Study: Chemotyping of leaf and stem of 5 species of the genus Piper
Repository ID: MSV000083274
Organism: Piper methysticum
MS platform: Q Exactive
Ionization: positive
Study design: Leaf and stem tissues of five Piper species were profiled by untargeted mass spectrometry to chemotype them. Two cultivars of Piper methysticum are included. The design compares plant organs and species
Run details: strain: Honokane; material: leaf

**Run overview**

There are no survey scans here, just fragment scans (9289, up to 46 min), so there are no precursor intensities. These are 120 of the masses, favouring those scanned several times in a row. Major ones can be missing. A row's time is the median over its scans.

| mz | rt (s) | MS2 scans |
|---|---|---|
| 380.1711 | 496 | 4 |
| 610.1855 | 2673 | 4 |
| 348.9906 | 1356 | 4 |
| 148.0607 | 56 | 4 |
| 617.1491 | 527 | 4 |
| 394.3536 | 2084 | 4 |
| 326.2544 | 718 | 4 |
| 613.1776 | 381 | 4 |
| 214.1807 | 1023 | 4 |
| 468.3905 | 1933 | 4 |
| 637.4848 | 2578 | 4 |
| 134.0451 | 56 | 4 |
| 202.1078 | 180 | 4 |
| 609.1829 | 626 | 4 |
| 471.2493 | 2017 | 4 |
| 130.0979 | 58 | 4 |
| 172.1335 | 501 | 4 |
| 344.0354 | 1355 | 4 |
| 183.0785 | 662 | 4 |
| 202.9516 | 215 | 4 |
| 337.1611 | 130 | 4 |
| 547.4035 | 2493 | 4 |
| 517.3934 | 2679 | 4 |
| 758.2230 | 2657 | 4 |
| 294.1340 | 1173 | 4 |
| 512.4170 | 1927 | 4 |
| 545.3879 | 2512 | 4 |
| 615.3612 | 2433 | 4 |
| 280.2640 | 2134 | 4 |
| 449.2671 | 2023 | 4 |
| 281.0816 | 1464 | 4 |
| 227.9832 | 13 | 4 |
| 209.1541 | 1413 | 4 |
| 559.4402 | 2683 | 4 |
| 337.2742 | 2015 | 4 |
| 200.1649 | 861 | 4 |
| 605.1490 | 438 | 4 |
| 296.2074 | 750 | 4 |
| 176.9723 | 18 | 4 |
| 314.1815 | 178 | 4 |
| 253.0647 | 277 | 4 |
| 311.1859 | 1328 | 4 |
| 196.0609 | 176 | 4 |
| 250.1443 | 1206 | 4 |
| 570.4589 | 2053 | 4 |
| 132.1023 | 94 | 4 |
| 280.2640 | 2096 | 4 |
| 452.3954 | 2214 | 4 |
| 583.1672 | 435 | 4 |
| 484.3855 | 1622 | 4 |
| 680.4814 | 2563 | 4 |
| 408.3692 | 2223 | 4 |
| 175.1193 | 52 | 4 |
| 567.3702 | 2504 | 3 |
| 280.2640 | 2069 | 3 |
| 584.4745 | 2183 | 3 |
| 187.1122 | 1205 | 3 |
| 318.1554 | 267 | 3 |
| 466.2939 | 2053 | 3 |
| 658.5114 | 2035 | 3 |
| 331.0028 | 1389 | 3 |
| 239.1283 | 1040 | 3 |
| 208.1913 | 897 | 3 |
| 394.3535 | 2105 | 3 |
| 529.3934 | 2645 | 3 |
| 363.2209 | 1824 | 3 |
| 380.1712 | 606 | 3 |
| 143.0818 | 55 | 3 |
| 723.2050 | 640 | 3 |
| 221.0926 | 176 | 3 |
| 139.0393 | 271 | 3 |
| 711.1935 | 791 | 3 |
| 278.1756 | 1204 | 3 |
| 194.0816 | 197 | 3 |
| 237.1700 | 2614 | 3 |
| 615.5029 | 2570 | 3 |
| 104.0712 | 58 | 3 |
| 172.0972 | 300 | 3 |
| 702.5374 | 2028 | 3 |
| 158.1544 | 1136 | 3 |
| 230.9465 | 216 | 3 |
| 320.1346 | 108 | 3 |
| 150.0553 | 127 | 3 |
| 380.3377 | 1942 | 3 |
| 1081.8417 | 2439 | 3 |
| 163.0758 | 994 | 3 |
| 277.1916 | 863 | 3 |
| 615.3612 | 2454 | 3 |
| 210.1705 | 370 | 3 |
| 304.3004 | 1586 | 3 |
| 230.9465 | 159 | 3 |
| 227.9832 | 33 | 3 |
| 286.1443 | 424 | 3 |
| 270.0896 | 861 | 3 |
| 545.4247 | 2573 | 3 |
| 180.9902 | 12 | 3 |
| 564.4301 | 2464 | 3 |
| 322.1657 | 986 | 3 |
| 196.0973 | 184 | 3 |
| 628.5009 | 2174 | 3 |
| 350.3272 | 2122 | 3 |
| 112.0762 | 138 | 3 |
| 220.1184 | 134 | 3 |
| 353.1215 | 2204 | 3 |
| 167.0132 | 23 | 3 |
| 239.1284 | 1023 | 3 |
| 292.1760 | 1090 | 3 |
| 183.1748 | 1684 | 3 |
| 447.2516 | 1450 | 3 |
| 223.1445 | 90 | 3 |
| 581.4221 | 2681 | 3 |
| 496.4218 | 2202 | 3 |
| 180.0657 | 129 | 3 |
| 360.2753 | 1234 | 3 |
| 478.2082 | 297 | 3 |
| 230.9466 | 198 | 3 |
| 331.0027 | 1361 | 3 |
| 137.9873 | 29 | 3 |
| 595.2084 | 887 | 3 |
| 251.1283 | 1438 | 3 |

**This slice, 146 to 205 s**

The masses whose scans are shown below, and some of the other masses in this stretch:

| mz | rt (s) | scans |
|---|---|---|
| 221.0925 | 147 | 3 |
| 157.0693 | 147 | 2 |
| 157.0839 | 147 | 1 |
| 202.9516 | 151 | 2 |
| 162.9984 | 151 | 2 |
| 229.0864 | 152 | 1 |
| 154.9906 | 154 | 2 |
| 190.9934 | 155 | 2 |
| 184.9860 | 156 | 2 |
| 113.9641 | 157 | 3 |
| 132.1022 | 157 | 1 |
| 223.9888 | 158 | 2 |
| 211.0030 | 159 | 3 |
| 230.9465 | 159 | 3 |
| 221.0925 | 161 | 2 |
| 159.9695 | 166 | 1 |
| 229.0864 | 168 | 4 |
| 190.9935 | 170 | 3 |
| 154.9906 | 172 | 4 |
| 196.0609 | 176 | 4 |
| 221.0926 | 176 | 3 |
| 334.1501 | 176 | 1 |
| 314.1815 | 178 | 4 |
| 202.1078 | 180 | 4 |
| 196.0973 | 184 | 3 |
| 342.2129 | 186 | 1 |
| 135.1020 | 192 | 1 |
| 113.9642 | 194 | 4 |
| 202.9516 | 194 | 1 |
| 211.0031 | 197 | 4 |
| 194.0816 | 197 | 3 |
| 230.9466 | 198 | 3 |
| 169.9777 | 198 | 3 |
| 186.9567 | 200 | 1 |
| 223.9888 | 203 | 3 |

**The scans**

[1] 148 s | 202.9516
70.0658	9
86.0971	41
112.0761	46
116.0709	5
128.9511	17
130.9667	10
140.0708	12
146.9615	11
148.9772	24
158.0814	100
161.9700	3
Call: Likely inorganic or metal-containing ion. This scan alone may not settle the call.

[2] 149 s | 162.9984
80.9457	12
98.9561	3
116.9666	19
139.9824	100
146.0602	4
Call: Likely inorganic or metal-containing ion.

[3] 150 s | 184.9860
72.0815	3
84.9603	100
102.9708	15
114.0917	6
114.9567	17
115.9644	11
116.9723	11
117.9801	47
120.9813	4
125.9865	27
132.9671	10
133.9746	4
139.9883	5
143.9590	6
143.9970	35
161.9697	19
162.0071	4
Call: Likely inorganic or metal-containing ion.

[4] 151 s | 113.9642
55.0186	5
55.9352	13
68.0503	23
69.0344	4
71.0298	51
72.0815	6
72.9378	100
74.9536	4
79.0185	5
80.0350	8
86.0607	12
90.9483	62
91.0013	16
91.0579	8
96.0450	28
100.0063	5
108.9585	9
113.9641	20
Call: Reads as iron adduct ion (FeC2H4NO+).

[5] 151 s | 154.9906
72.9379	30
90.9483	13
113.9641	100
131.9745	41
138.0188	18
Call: Likely inorganic or metal-containing ion.

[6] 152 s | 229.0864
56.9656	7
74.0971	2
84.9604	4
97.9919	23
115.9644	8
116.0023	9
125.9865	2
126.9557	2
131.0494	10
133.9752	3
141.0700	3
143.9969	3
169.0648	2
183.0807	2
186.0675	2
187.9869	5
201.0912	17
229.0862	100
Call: Ion formula C14H13O3+; adduct and structure open.

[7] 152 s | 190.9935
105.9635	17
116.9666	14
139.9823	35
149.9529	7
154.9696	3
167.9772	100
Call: Likely inorganic or metal-containing ion.

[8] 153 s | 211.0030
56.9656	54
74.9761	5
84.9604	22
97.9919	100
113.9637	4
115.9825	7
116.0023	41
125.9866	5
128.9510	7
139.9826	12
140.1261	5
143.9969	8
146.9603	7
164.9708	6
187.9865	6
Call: Reads as calcium adduct ion (CaC6H7N2O4+).

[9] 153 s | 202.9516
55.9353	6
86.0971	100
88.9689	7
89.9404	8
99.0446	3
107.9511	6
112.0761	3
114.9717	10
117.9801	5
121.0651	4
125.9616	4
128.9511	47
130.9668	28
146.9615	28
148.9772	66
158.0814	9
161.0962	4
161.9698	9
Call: Likely inorganic or metal-containing ion.

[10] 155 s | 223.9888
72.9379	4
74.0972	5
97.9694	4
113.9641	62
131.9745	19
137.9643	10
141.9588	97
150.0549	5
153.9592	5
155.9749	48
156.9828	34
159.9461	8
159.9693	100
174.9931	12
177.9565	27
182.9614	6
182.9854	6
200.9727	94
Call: Likely inorganic or metal-containing ion.

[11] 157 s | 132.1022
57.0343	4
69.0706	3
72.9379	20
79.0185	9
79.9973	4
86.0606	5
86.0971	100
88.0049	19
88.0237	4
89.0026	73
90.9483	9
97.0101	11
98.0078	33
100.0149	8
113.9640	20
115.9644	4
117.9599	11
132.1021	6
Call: C6H14NO2+; most likely C6H13NO2 as [M+H]+. No structure assigned. Some main peaks are unassigned, so the spectrum may be mixed.

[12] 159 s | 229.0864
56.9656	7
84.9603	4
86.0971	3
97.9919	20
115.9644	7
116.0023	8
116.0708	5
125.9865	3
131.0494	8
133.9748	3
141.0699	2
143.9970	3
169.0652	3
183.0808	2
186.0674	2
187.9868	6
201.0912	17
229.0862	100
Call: Losses from the precursor: CO to 201.0912, C2H4O2 to 169.0652. Fragments with one fitting formula: 141.0699 C11H9+. No formula scored well. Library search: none.

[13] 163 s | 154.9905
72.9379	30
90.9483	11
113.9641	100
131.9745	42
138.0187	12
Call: Likely inorganic or metal-containing ion.

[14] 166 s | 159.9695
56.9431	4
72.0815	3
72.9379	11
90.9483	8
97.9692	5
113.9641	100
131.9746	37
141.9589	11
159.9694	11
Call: Likely inorganic or metal-containing ion.

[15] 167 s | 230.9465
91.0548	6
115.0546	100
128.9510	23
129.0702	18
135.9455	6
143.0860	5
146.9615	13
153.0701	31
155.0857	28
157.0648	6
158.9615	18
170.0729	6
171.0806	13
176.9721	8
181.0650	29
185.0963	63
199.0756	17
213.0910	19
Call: Likely inorganic or metal-containing ion. This scan alone may not settle the call.

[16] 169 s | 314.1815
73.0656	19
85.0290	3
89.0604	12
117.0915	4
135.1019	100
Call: C12H28NO8+; most likely C12H24O8 as [M+NH4]+. No structure assigned.
Candidates for C12H24O8 [M+NH4]+, with the chance of each:
CCOCCOCCOC1OC(CO)C(O)C(O)C1O (in silico): 18%
not listed: 82%
Annotated peaks:
135.1019 C6H15O3+
117.0915 C6H13O2+
89.0604 C4H9O2+
73.0656 C4H9O+

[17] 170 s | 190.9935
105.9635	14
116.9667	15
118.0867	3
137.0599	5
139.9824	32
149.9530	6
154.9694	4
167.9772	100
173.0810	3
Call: Likely inorganic or metal-containing ion.

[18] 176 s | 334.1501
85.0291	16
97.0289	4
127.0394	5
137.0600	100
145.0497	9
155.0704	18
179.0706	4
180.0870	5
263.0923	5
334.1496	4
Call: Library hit: 2-Hydroxy-4-(2-hydroxyethyl)phenyl-beta-D-glucopyranoside; C14H20O8; [M+NH4]+; C1(O)C(O)C(CO)OC(Oc2ccc(CCO)cc2O)C1O. Isomers are not excluded.
Annotated peaks:
334.1496 C14H24NO8+ precursor
263.0923 C14H15O5+
180.0870 C6H14NO5+
179.0706 C10H11O3+
155.0704 C8H11O3+
145.0497 C6H9O4+
137.0600 C8H9O2+
127.0394 C6H7O3+
85.0291 C4H5O2+

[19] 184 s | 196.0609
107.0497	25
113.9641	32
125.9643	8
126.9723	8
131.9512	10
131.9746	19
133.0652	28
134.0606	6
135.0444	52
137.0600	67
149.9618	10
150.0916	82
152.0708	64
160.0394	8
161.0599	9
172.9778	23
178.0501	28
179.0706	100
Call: C9H10NO4+; most likely C9H9NO4 as [M+H]+. No structure assigned. Some main peaks are unassigned, so the spectrum may be mixed.

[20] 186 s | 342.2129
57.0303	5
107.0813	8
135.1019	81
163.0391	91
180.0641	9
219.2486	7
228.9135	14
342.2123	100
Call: Fragments with one fitting formula: 135.1019 C6H15O3+, 107.0813 C3H11N2O2+. No formula scored well. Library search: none.

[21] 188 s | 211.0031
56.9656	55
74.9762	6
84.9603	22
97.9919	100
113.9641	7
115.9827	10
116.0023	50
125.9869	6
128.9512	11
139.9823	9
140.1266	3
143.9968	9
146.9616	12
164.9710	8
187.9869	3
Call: Reads as calcium adduct ion (CaC6H7N2O4+).

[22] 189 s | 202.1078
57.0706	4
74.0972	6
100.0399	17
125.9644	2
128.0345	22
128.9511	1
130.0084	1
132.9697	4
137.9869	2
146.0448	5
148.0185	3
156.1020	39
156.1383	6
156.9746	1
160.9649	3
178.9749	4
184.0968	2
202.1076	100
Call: C9H16NO4+; most likely C9H15NO4 as [M+H]+. No structure assigned.
Annotated peaks:
202.1076 C9H16NO4+ precursor
184.0968 C9H14NO3+ (loss of H2O)
156.1020 C8H14NO2+ (loss of CH2O2)
146.0448 C5H8NO4+ (loss of C4H8)
128.0345 C5H6NO3+ (loss of C4H10O)
100.0399 C4H6NO2+
74.0972 C4H12N+
57.0706 C4H9+

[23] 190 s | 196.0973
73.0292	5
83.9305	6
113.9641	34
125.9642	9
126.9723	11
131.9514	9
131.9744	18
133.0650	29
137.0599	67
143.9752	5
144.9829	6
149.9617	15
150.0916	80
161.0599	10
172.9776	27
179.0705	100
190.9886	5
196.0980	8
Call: C10H14NO3+; most likely C10H13NO3 as [M+H]+. No structure assigned.
Candidates for C10H13NO3 [M+H]+, with the chance of each:
2-amino-3-(4-methoxyphenyl)propanoic acid, COc1ccc(CC(N)C(=O)O)cc1: 15%
not listed: 85%
Annotated peaks:
196.0980 C10H14NO3+ precursor
179.0705 C10H11O3+ (loss of NH3)
161.0599 C10H9O2+ (loss of H2O + NH3)
150.0916 C9H12NO+ (loss of CH2O2)
137.0599 C8H9O2+ (loss of C2H5NO)
133.0650 C9H9O+ (loss of CH5NO2)
73.0292 C3H5O2+

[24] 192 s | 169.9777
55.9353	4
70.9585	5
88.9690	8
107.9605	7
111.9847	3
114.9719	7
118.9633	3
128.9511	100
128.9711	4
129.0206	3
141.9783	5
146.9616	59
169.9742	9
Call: Likely inorganic or metal-containing ion.

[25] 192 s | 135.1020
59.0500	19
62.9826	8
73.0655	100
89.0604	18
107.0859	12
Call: Tentatively 2-(2-Ethoxyethoxy)ethanol, CCOCCOCCO or a related isomer (C6H14O3, [M+H]+).
Candidates for C6H14O3 [M+H]+, with the chance of each:
2-(2-Ethoxyethoxy)ethanol, CCOCCOCCO: 47%
not listed: 53%
Annotated peaks:
89.0604 C4H9O2+ (loss of C2H6O)
73.0655 C4H9O+ (loss of C2H6O2)
59.0500 C3H7O+ (loss of C3H8O2)

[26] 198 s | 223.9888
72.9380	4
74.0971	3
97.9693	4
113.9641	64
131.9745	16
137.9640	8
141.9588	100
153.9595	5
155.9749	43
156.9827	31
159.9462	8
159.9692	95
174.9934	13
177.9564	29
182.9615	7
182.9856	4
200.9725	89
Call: Likely inorganic or metal-containing ion.

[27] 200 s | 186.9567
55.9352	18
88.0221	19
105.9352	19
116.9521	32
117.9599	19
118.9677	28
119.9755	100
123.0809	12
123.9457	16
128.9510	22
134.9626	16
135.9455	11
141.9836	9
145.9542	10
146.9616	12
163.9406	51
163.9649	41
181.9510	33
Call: Likely inorganic or metal-containing ion.

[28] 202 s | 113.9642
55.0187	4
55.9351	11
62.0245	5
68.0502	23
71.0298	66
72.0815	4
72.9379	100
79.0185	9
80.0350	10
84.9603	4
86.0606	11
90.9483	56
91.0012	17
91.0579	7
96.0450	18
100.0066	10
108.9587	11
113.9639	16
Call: Reads as iron adduct ion (FeC2H4NO+).

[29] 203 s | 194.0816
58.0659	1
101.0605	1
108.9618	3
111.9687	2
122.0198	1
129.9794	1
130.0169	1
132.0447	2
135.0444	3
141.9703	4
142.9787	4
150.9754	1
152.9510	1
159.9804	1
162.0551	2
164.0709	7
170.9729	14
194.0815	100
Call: Reads as calcium adduct ion (CaC5H15N4Na+).

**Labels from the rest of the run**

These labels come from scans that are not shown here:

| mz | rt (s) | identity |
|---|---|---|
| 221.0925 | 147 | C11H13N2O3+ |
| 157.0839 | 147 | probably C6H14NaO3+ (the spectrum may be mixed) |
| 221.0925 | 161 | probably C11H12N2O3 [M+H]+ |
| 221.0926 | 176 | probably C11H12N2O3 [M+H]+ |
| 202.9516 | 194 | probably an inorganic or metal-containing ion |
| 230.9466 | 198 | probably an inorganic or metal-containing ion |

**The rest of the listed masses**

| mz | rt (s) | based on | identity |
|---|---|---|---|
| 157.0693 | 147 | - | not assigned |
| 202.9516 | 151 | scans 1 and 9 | probably an inorganic or metal-containing ion |
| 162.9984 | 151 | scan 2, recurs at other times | probably an inorganic or metal-containing ion (perhaps background, or a peak's tail) |
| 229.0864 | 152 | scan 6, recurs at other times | probably C14H13O3+ (perhaps background, or a peak's tail) |
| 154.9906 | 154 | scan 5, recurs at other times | probably an inorganic or metal-containing ion (perhaps background, or a peak's tail) |
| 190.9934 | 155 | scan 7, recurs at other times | probably an inorganic or metal-containing ion (perhaps background, or a peak's tail) |
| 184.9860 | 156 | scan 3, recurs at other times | probably an inorganic or metal-containing ion (perhaps background, or a peak's tail) |
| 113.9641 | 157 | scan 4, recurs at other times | probably an iron adduct ion (perhaps background, or a peak's tail) |
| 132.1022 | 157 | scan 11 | probably C6H13NO2 [M+H]+ (the spectrum may be mixed) |
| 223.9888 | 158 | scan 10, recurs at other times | probably an inorganic or metal-containing ion (perhaps background, or a peak's tail) |
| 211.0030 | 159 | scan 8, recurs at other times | probably a calcium adduct ion (perhaps background, or a peak's tail) |
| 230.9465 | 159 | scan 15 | probably an inorganic or metal-containing ion |
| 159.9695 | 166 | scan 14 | probably an inorganic or metal-containing ion |
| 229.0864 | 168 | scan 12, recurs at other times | not assigned (perhaps background, or a peak's tail) |
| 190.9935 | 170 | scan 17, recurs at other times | probably an inorganic or metal-containing ion (perhaps background, or a peak's tail) |
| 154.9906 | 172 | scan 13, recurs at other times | probably an inorganic or metal-containing ion (perhaps background, or a peak's tail) |
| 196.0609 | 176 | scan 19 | probably C9H9NO4 [M+H]+ (the spectrum may be mixed) |
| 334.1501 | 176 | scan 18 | putatively 2-Hydroxy-4-(2-hydroxyethyl)phenyl-beta-D-glucopyranoside or an isomer, C14H20O8 [M+NH4]+ |
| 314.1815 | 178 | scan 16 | probably C12H24O8 [M+NH4]+ |
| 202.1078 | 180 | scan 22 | probably C9H15NO4 [M+H]+ |
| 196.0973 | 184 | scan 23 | probably C10H13NO3 [M+H]+ |
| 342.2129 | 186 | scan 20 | not assigned |
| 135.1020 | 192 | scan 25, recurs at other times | tentatively 2-(2-Ethoxyethoxy)ethanol or an isomer, C6H14O3 [M+H]+, usually a lab contaminant (perhaps background, or a peak's tail) |
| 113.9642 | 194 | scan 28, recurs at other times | probably an iron adduct ion (perhaps background, or a peak's tail) |
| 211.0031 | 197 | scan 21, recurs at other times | probably a calcium adduct ion (perhaps background, or a peak's tail) |
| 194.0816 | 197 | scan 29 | probably a calcium adduct ion |
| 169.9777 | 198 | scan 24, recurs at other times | probably an inorganic or metal-containing ion (perhaps background, or a peak's tail) |
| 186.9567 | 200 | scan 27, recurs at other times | probably an inorganic or metal-containing ion (perhaps background, or a peak's tail) |
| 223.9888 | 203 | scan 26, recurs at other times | probably an inorganic or metal-containing ion (perhaps background, or a peak's tail) |